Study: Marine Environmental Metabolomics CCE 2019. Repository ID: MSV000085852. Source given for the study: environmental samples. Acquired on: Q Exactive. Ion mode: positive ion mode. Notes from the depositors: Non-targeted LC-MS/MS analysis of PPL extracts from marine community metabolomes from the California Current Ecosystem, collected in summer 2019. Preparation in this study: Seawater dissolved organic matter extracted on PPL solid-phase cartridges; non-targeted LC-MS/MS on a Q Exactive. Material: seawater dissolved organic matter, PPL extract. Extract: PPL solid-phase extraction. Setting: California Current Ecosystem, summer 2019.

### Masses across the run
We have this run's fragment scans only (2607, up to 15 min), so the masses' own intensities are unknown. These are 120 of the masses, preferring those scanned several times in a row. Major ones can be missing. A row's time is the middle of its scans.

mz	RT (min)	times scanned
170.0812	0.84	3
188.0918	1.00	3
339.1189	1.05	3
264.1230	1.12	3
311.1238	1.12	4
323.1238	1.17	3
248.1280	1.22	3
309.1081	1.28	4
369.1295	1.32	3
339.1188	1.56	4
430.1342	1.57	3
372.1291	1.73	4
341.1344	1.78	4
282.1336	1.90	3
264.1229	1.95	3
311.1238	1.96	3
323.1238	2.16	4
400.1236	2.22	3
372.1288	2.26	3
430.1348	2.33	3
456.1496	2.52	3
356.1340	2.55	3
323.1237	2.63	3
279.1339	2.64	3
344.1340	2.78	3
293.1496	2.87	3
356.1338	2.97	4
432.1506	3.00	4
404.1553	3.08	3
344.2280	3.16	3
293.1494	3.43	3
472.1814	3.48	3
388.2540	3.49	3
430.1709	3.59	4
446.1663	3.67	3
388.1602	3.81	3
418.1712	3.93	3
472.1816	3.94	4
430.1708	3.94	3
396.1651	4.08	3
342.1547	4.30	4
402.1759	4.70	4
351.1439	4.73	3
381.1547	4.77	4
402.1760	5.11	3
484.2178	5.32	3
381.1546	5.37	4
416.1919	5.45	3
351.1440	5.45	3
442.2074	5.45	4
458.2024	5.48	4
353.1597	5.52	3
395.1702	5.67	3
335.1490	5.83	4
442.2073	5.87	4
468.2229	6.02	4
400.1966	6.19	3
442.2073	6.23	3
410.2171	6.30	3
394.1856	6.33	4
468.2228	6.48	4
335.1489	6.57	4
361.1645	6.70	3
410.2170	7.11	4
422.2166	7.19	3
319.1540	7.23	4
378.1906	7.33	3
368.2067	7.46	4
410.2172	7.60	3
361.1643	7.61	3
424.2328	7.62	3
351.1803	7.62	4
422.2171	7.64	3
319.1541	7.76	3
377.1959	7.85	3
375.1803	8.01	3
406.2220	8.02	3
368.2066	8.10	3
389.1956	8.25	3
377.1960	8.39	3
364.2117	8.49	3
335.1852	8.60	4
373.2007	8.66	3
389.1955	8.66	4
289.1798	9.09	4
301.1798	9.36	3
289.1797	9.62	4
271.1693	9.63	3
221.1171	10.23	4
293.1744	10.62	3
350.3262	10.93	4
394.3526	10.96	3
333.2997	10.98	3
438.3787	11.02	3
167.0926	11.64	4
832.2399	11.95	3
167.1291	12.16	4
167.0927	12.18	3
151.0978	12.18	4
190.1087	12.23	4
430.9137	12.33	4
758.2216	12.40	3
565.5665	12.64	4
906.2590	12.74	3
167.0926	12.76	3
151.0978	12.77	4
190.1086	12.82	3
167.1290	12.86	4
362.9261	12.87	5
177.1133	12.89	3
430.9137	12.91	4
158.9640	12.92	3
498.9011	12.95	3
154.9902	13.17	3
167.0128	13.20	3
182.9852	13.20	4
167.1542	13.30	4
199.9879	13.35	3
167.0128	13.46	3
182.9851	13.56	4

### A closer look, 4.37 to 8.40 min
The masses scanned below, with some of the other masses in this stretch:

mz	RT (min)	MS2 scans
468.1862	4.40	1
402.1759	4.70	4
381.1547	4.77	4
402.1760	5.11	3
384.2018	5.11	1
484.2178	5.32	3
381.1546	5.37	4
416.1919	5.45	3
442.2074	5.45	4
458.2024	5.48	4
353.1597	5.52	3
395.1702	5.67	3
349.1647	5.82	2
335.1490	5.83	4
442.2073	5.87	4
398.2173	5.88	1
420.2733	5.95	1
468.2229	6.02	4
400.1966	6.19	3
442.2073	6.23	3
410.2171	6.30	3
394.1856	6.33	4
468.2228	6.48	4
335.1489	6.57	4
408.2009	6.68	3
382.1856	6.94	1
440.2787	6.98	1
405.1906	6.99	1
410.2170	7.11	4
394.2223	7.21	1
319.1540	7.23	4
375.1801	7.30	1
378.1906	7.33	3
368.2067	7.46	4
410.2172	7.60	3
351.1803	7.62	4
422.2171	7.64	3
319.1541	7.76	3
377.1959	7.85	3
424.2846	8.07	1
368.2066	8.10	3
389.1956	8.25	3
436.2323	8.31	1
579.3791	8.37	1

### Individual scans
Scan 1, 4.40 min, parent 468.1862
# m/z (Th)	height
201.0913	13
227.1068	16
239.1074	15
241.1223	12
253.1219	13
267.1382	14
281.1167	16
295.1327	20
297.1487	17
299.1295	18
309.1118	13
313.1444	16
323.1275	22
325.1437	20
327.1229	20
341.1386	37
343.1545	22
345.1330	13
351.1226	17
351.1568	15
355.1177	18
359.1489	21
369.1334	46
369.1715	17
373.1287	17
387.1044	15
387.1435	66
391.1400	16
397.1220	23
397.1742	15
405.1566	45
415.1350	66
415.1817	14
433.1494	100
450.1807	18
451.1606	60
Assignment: Ion C22H30NO10+, likely [M+NH4]+ of C22H26O10; structure open. Estimated probability 0.89.
Assigned peaks:
- 451.1606 = C22H27O10+ (NH3 lost)
- 433.1494 = C22H25O9+ (H2O + NH3 lost)
- 405.1566 = C21H25O8+ (CH5NO2 lost)
- 397.1742 = C19H27NO8+•
- 391.1400 = C20H23O8+ (C2H7NO2 lost)
- 387.1435 = C21H23O7+
- 373.1287 = C20H21O7+
- 369.1334 = C21H21O6+
- 359.1489 = C20H23O6+
- 355.1177 = C20H19O6+
- 351.1226 = C21H19O5+
- 345.1330 = C19H21O6+
- 343.1545 = C20H23O5+
- 341.1386 = C20H21O5+
- 327.1229 = C19H19O5+
- 325.1437 = C20H21O4+
- 323.1275 = C20H19O4+
- 313.1444 = C19H21O4+
- 299.1295 = C18H19O4+
- 297.1487 = C19H21O3+
- 295.1327 = C19H19O3+
- 267.1382 = C18H19O2+
- 253.1219 = C17H17O2+
- 241.1223 = C16H17O2+
- 239.1074 = C16H15O2+
- 227.1068 = C15H15O2+
- 201.0913 = C13H13O2+

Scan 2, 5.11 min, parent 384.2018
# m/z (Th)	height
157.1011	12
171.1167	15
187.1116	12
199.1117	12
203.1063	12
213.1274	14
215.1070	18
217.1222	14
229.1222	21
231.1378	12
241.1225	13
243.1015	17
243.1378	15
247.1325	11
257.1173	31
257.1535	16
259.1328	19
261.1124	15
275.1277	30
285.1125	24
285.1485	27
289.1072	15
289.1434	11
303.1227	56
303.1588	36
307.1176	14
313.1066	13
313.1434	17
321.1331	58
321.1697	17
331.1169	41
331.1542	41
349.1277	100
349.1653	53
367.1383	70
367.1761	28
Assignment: Ion C19H30NO7+, likely [M+NH4]+ of C19H26O7; structure open. Estimated probability 0.99.
Assigned peaks:
- 367.1761 = C19H27O7+ (NH3 lost)
- 349.1653 = C19H25O6+ (H2O + NH3 lost)
- 331.1542 = C19H23O5+ (2 H2O + NH3 lost)
- 321.1697 = C18H25O5+ (CH5NO2 lost)
- 321.1331 = C17H21O6+
- 313.1434 = C19H21O4+
- 307.1176 = C16H19O6+
- 303.1588 = C18H23O4+
- 303.1227 = C17H19O5+
- 289.1434 = C17H21O4+
- 289.1072 = C16H17O5+
- 285.1485 = C18H21O3+
- 285.1125 = C17H17O4+
- 275.1277 = C16H19O4+
- 259.1328 = C16H19O3+
- 257.1535 = C17H21O2+
- 257.1173 = C16H17O3+
- 247.1325 = C15H19O3+
- 243.1378 = C16H19O2+
- 241.1225 = C16H17O2+
- 231.1378 = C15H19O2+
- 217.1222 = C14H17O2+
- 203.1063 = C13H15O2+
- 199.1117 = C14H15O+
- 187.1116 = C13H15O+
- 171.1167 = C13H15+

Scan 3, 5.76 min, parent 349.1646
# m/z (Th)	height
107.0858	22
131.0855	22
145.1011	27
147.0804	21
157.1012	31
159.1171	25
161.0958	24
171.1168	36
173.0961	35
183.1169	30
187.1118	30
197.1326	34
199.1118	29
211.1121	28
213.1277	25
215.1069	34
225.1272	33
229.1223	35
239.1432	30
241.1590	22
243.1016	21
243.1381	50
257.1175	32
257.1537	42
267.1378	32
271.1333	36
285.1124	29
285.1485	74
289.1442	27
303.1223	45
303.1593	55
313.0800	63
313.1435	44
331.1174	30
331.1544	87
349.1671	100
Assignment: Ion C19H25O6+, likely [M+H]+ of C19H24O6; structure open. Estimated probability 0.90.
Assigned peaks:
- 349.1671 = C19H25O6+ precursor
- 331.1544 = C19H23O5+ (H2O lost)
- 313.1435 = C19H21O4+ (2 H2O lost)
- 303.1593 = C18H23O4+ (CH2O2 lost)
- 289.1442 = C17H21O4+ (C2H4O2 lost)
- 285.1485 = C18H21O3+ (CH2O2 + H2O lost)
- 285.1124 = C17H17O4+
- 271.1333 = C17H19O3+ (C2H6O3 lost)
- 267.1378 = C18H19O2+
- 257.1537 = C17H21O2+ (C2H4O4 lost)
- 257.1175 = C16H17O3+ (C3H8O3 lost)
- 243.1381 = C16H19O2+
- 243.1016 = C15H15O3+
- 241.1590 = C17H21O+
- 239.1432 = C17H19O+
- 229.1223 = C15H17O2+
- 225.1272 = C16H17O+
- 215.1069 = C14H15O2+
- 213.1277 = C15H17O+
- 211.1121 = C15H15O+
- 199.1118 = C14H15O+
- 197.1326 = C15H17+
- 187.1118 = C13H15O+
- 183.1169 = C14H15+
- 171.1168 = C13H15+
- 161.0958 = C11H13O+
- 159.1171 = C12H15+
- 147.0804 = C10H11O+
- 131.0855 = C10H11+
- 107.0858 = C8H11+

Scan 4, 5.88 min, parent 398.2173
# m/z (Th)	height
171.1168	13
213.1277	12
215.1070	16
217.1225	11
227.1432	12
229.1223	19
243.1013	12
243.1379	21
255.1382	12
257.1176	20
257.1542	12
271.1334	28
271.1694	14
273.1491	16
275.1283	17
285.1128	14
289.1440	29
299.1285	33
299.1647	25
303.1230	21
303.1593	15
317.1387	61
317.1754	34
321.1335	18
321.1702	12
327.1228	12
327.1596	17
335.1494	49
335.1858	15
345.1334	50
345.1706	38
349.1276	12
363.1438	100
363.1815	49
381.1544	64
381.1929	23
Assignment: Ion C20H32NO7+, likely [M+NH4]+ of C20H28O7; structure open. Estimated probability 0.97.
Assigned peaks:
- 381.1929 = C20H29O7+ (NH3 lost)
- 363.1815 = C20H27O6+ (H2O + NH3 lost)
- 345.1706 = C20H25O5+ (2 H2O + NH3 lost)
- 335.1858 = C19H27O5+ (CH5NO2 lost)
- 335.1494 = C18H23O6+
- 327.1596 = C20H23O4+
- 321.1702 = C18H25O5+ (C2H7NO2 lost)
- 321.1335 = C17H21O6+
- 317.1754 = C19H25O4+
- 317.1387 = C18H21O5+
- 303.1593 = C18H23O4+
- 303.1230 = C17H19O5+
- 299.1647 = C19H23O3+
- 299.1285 = C18H19O4+
- 289.1440 = C17H21O4+
- 285.1128 = C17H17O4+
- 273.1491 = C17H21O3+
- 271.1694 = C18H23O2+
- 271.1334 = C17H19O3+
- 257.1542 = C17H21O2+
- 255.1382 = C17H19O2+
- 217.1225 = C14H17O2+
- 215.1070 = C14H15O2+
- 213.1277 = C15H17O+
- 171.1168 = C13H15+

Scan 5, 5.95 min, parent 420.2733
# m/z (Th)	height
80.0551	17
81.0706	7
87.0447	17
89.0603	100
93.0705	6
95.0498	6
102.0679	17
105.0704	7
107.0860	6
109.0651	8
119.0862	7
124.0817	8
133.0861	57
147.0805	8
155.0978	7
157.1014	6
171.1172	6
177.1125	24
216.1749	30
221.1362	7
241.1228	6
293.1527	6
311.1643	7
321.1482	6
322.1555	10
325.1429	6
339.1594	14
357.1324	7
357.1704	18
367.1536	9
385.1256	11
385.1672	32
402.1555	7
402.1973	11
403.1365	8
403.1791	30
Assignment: Low-mass fragments fit 171.1172 C13H15+, 133.0861 C6H13O3+, 119.0862 C9H11+, 109.0651 C7H9O+, 107.0860 C8H11+, 105.0704 C8H9+, 95.0498 C6H7O+, 93.0705 C7H9+, 89.0603 C4H9O2+, 87.0447 C4H7O2+, 81.0706 C6H9+. No confident formula. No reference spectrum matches.

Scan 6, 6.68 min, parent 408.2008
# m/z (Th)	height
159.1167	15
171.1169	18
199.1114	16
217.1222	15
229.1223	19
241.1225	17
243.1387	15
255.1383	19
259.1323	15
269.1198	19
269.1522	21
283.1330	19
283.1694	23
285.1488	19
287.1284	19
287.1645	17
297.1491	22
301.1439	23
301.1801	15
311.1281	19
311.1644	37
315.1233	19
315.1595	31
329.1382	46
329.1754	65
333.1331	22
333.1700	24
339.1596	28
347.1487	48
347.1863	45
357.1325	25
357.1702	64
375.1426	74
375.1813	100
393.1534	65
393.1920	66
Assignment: Reads as metal adduct ion. Estimated probability 0.80.

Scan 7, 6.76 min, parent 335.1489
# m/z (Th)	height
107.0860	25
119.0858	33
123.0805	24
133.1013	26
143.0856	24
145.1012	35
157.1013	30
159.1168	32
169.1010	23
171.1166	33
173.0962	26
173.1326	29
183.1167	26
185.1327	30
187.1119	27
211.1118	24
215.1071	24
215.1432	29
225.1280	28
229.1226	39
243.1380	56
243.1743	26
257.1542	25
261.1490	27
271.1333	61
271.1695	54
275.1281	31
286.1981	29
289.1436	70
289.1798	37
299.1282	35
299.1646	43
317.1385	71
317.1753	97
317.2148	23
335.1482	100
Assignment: Ion C18H23O6+, likely [M+H]+ of C18H22O6; structure open. Estimated probability 0.73.
Assigned peaks:
- 335.1482 = C18H23O6+ precursor
- 317.1385 = C18H21O5+ (H2O lost)
- 299.1282 = C18H19O4+ (2 H2O lost)
- 289.1436 = C17H21O4+ (CH2O2 lost)
- 275.1281 = C16H19O4+ (C2H4O2 lost)
- 271.1333 = C17H19O3+ (CH2O2 + H2O lost)
- 261.1490 = C16H21O3+ (C2H2O3 lost)
- 257.1542 = C17H21O2+ (CH2O4 lost)
- 243.1380 = C16H19O2+ (C2H4O4 lost)
- 229.1226 = C15H17O2+
- 225.1280 = C16H17O+
- 215.1432 = C15H19O+
- 215.1071 = C14H15O2+
- 211.1118 = C15H15O+
- 187.1119 = C13H15O+
- 185.1327 = C14H17+
- 183.1167 = C14H15+
- 173.1326 = C13H17+
- 171.1166 = C13H15+
- 169.1010 = C13H13+
- 159.1168 = C12H15+
- 143.0856 = C11H11+
- 133.1013 = C10H13+
- 123.0805 = C8H11O+
- 119.0858 = C9H11+
- 107.0860 = C8H11+

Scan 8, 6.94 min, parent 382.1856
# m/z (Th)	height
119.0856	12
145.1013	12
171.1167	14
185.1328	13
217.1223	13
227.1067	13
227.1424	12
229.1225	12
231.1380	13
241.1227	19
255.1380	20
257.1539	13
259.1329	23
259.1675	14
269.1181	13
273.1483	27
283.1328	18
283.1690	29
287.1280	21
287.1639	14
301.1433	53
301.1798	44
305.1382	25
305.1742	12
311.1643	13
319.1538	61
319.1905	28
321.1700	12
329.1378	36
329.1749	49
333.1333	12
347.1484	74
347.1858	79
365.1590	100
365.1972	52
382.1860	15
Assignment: Ion C19H28NO7+, likely [M+NH4]+ of C19H24O7; structure open.

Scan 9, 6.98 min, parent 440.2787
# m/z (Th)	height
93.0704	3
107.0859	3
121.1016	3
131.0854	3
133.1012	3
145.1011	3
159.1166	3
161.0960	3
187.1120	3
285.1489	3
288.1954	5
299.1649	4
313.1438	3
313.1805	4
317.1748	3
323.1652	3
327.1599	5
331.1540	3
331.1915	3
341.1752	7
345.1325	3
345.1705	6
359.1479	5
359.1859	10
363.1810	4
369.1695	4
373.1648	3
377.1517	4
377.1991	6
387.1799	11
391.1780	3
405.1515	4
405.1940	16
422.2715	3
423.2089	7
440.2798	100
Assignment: Low-mass fragments fit 161.0960 C11H13O+, 133.1012 C10H13+, 131.0854 C10H11+, 121.1016 C9H13+, 107.0859 C8H11+, 93.0704 C7H9+. No confident formula. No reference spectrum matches.

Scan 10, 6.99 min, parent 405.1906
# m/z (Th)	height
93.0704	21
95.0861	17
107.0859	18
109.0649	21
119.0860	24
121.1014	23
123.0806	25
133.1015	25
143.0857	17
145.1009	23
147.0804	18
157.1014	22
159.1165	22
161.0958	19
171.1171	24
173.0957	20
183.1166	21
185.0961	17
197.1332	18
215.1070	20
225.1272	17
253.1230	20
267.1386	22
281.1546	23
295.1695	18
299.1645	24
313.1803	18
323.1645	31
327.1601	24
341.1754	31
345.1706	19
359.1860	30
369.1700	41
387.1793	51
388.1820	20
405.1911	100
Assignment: Ion C22H29O7+, likely [M+H]+ of C22H28O7; structure open. Estimated probability 0.82.
Assigned peaks:
- 405.1911 = C22H29O7+ precursor
- 369.1700 = C22H25O5+ (2 H2O lost)
- 359.1860 = C21H27O5+ (CH2O2 lost)
- 345.1706 = C20H25O5+ (C2H4O2 lost)
- 341.1754 = C21H25O4+ (CH2O2 + H2O lost)
- 327.1601 = C20H23O4+ (C2H6O3 lost)
- 323.1645 = C21H23O3+
- 313.1803 = C20H25O3+ (C2H4O4 lost)
- 299.1645 = C19H23O3+
- 295.1695 = C20H23O2+
- 281.1546 = C19H21O2+
- 267.1386 = C18H19O2+
- 253.1230 = C17H17O2+
- 225.1272 = C16H17O+
- 215.1070 = C14H15O2+
- 197.1332 = C15H17+
- 185.0961 = C13H13O+
- 183.1166 = C14H15+
- 171.1171 = C13H15+
- 161.0958 = C11H13O+
- 159.1165 = C12H15+
- 147.0804 = C10H11O+
- 143.0857 = C11H11+
- 133.1015 = C10H13+
- 123.0806 = C8H11O+
- 121.1014 = C9H13+
- 119.0860 = C9H11+
- 109.0649 = C7H9O+
- 107.0859 = C8H11+
- 95.0861 = C7H11+
- 93.0704 = C7H9+

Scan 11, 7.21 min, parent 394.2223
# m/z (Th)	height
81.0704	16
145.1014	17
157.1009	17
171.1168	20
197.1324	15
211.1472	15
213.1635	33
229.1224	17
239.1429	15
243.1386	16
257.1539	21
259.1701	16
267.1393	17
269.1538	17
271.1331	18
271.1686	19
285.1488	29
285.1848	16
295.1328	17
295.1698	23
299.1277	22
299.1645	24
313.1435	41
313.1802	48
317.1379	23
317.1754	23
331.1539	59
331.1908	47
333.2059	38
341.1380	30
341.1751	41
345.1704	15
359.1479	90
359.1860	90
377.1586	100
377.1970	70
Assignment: Ion C21H32NO6+, likely [M+NH4]+ of C21H28O6; structure open. Estimated probability 0.95.
Assigned peaks:
- 377.1970 = C21H29O6+ (NH3 lost)
- 359.1860 = C21H27O5+ (H2O + NH3 lost)
- 345.1704 = C20H25O5+
- 341.1751 = C21H25O4+ (2 H2O + NH3 lost)
- 333.2059 = C20H29O4+ (CH3NO2 lost)
- 331.1908 = C20H27O4+ (CH5NO2 lost)
- 331.1539 = C19H23O5+
- 317.1754 = C19H25O4+ (C2H7NO2 lost)
- 313.1802 = C20H25O3+
- 313.1435 = C19H21O4+
- 299.1645 = C19H23O3+
- 299.1277 = C18H19O4+
- 295.1698 = C20H23O2+
- 295.1328 = C19H19O3+
- 285.1848 = C19H25O2+
- 285.1488 = C18H21O3+
- 269.1538 = C18H21O2+
- 267.1393 = C18H19O2+
- 259.1701 = C17H23O2+
- 257.1539 = C17H21O2+
- 243.1386 = C16H19O2+
- 229.1224 = C15H17O2+
- 213.1635 = C16H21+
- 197.1324 = C15H17+
- 171.1168 = C13H15+
- 81.0704 = C6H9+

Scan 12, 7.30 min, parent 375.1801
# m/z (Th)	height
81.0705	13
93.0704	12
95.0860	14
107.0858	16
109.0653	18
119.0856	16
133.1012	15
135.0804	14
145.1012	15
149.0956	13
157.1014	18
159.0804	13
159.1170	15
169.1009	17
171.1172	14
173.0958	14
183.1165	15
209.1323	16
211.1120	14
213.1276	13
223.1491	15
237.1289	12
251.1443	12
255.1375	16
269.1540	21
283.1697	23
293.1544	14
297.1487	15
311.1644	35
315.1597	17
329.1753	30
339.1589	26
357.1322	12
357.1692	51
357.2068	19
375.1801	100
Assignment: The ion is C21H27O6+. Estimated probability 1.00.
Assigned peaks:
- 375.1801 = C21H27O6+ precursor
- 339.1589 = C21H23O4+ (2 H2O lost)
- 329.1753 = C20H25O4+ (CH2O2 lost)
- 315.1597 = C19H23O4+ (C2H4O2 lost)
- 311.1644 = C20H23O3+ (CH2O2 + H2O lost)
- 297.1487 = C19H21O3+ (C2H6O3 lost)
- 293.1544 = C20H21O2+
- 283.1697 = C19H23O2+ (C2H4O4 lost)
- 269.1540 = C18H21O2+
- 251.1443 = C18H19O+
- 237.1289 = C17H17O+
- 223.1491 = C17H19+
- 213.1276 = C15H17O+
- 211.1120 = C15H15O+
- 209.1323 = C16H17+
- 183.1165 = C14H15+
- 171.1172 = C13H15+
- 169.1009 = C13H13+
- 159.1170 = C12H15+
- 159.0804 = C11H11O+
- 149.0956 = C10H13O+
- 135.0804 = C9H11O+
- 133.1012 = C10H13+
- 119.0856 = C9H11+
- 109.0653 = C7H9O+
- 107.0858 = C8H11+
- 95.0860 = C7H11+
- 93.0704 = C7H9+
- 81.0705 = C6H9+

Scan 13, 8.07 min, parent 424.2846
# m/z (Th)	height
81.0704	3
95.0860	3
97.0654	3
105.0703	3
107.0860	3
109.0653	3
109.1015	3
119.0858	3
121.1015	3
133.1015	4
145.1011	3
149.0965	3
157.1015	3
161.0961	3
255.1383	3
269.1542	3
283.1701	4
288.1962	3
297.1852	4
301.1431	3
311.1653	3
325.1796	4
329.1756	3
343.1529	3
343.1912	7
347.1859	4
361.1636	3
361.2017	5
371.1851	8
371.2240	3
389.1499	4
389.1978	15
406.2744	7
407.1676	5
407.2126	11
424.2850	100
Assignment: Precursor loses H2O to 406.2744. Low-mass fragments fit 149.0965 C10H13O+, 133.1015 C10H13+, 121.1015 C9H13+, 119.0858 C9H11+, 109.1015 C8H13+, 109.0653 C7H9O+, 107.0860 C8H11+, 105.0703 C8H9+, 97.0654 C6H9O+, 95.0860 C7H11+, 81.0704 C6H9+. No confident formula. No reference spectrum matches.

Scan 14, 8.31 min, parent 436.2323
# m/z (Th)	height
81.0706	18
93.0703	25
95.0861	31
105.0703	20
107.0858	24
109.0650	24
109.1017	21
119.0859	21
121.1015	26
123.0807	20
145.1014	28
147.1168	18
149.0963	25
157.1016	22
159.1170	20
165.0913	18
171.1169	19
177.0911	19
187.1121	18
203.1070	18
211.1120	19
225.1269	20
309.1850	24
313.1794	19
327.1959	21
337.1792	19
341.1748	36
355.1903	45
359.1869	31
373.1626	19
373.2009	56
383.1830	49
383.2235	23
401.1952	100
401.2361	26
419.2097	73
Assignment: Ion C23H34NO7+, likely [M+NH4]+ of C23H30O7; structure open. Estimated probability 0.93.
Assigned peaks:
- 373.2009 = C22H29O5+ (CH5NO2 lost)
- 359.1869 = C21H27O5+ (C2H7NO2 lost)
- 355.1903 = C22H27O4+
- 341.1748 = C21H25O4+
- 327.1959 = C21H27O3+
- 309.1850 = C21H25O2+
- 211.1120 = C15H15O+
- 203.1070 = C13H15O2+
- 187.1121 = C13H15O+
- 177.0911 = C11H13O2+
- 171.1169 = C13H15+
- 165.0913 = C10H13O2+
- 159.1170 = C12H15+
- 149.0963 = C10H13O+
- 147.1168 = C11H15+
- 123.0807 = C8H11O+
- 121.1015 = C9H13+
- 119.0859 = C9H11+
- 109.1017 = C8H13+
- 109.0650 = C7H9O+
- 107.0858 = C8H11+
- 105.0703 = C8H9+
- 95.0861 = C7H11+
- 93.0703 = C7H9+
- 81.0706 = C6H9+

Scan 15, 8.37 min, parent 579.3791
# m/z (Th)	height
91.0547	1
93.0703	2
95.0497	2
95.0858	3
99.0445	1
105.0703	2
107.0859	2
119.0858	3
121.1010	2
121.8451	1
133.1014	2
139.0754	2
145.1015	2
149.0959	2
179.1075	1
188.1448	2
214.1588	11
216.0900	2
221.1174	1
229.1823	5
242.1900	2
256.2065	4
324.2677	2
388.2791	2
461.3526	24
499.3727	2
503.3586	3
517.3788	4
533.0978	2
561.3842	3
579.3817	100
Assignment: Low-mass fragments fit 133.1014 C10H13+, 121.1010 C9H13+, 119.0858 C9H11+, 107.0859 C8H11+, 105.0703 C8H9+, 99.0445 C5H7O2+, 95.0858 C7H11+, 95.0497 C6H7O+, 93.0703 C7H9+, 91.0547 C7H7+. No confident formula. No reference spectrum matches.

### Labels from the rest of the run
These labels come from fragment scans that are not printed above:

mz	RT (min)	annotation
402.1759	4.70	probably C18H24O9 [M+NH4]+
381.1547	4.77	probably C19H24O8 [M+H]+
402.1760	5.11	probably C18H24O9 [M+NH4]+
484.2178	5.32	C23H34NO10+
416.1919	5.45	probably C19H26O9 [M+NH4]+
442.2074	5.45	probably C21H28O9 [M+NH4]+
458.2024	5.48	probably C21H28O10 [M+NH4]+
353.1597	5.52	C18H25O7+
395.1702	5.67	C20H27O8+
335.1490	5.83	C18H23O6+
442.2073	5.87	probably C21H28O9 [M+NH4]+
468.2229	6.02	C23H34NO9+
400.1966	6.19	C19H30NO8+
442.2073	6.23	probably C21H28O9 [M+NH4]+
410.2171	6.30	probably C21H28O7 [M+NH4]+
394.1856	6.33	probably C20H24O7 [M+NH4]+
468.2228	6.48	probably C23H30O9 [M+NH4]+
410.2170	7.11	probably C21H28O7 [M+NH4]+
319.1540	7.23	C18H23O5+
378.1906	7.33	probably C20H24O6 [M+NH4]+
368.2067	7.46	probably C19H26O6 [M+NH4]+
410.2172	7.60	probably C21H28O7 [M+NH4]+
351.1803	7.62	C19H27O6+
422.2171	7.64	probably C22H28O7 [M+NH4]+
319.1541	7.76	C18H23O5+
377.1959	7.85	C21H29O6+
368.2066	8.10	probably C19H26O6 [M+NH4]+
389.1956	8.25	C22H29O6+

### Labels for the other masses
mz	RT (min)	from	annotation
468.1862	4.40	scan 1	probably C22H26O10 [M+NH4]+
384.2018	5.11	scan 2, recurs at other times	probably C19H26O7 [M+NH4]+ (perhaps background, or a peak's tail)
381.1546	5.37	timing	probably [M+H-H2O]+ of the molecule that gives 416.1919 (C19H26O9)
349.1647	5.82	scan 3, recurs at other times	probably C19H24O6 [M+H]+ (perhaps background, or a peak's tail)
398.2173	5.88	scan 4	probably C20H28O7 [M+NH4]+
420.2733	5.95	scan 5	unassigned
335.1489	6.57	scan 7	probably C18H22O6 [M+H]+
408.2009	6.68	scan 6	probably a metal adduct ion
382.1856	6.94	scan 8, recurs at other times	probably C19H24O7 [M+NH4]+ (perhaps background, or a peak's tail)
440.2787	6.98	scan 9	unassigned
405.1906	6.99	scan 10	probably C22H28O7 [M+H]+
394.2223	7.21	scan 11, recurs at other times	probably C21H28O6 [M+NH4]+ (perhaps background, or a peak's tail)
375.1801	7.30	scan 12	C21H27O6+
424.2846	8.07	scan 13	unassigned
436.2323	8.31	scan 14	probably C23H30O7 [M+NH4]+
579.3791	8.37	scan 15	unassigned

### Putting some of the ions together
- At 5.45 min, 2 masses probably come from one molecule, C19H26O9: 416.1919 [M+NH4]+ and 381.1546 [M+H-H2O]+.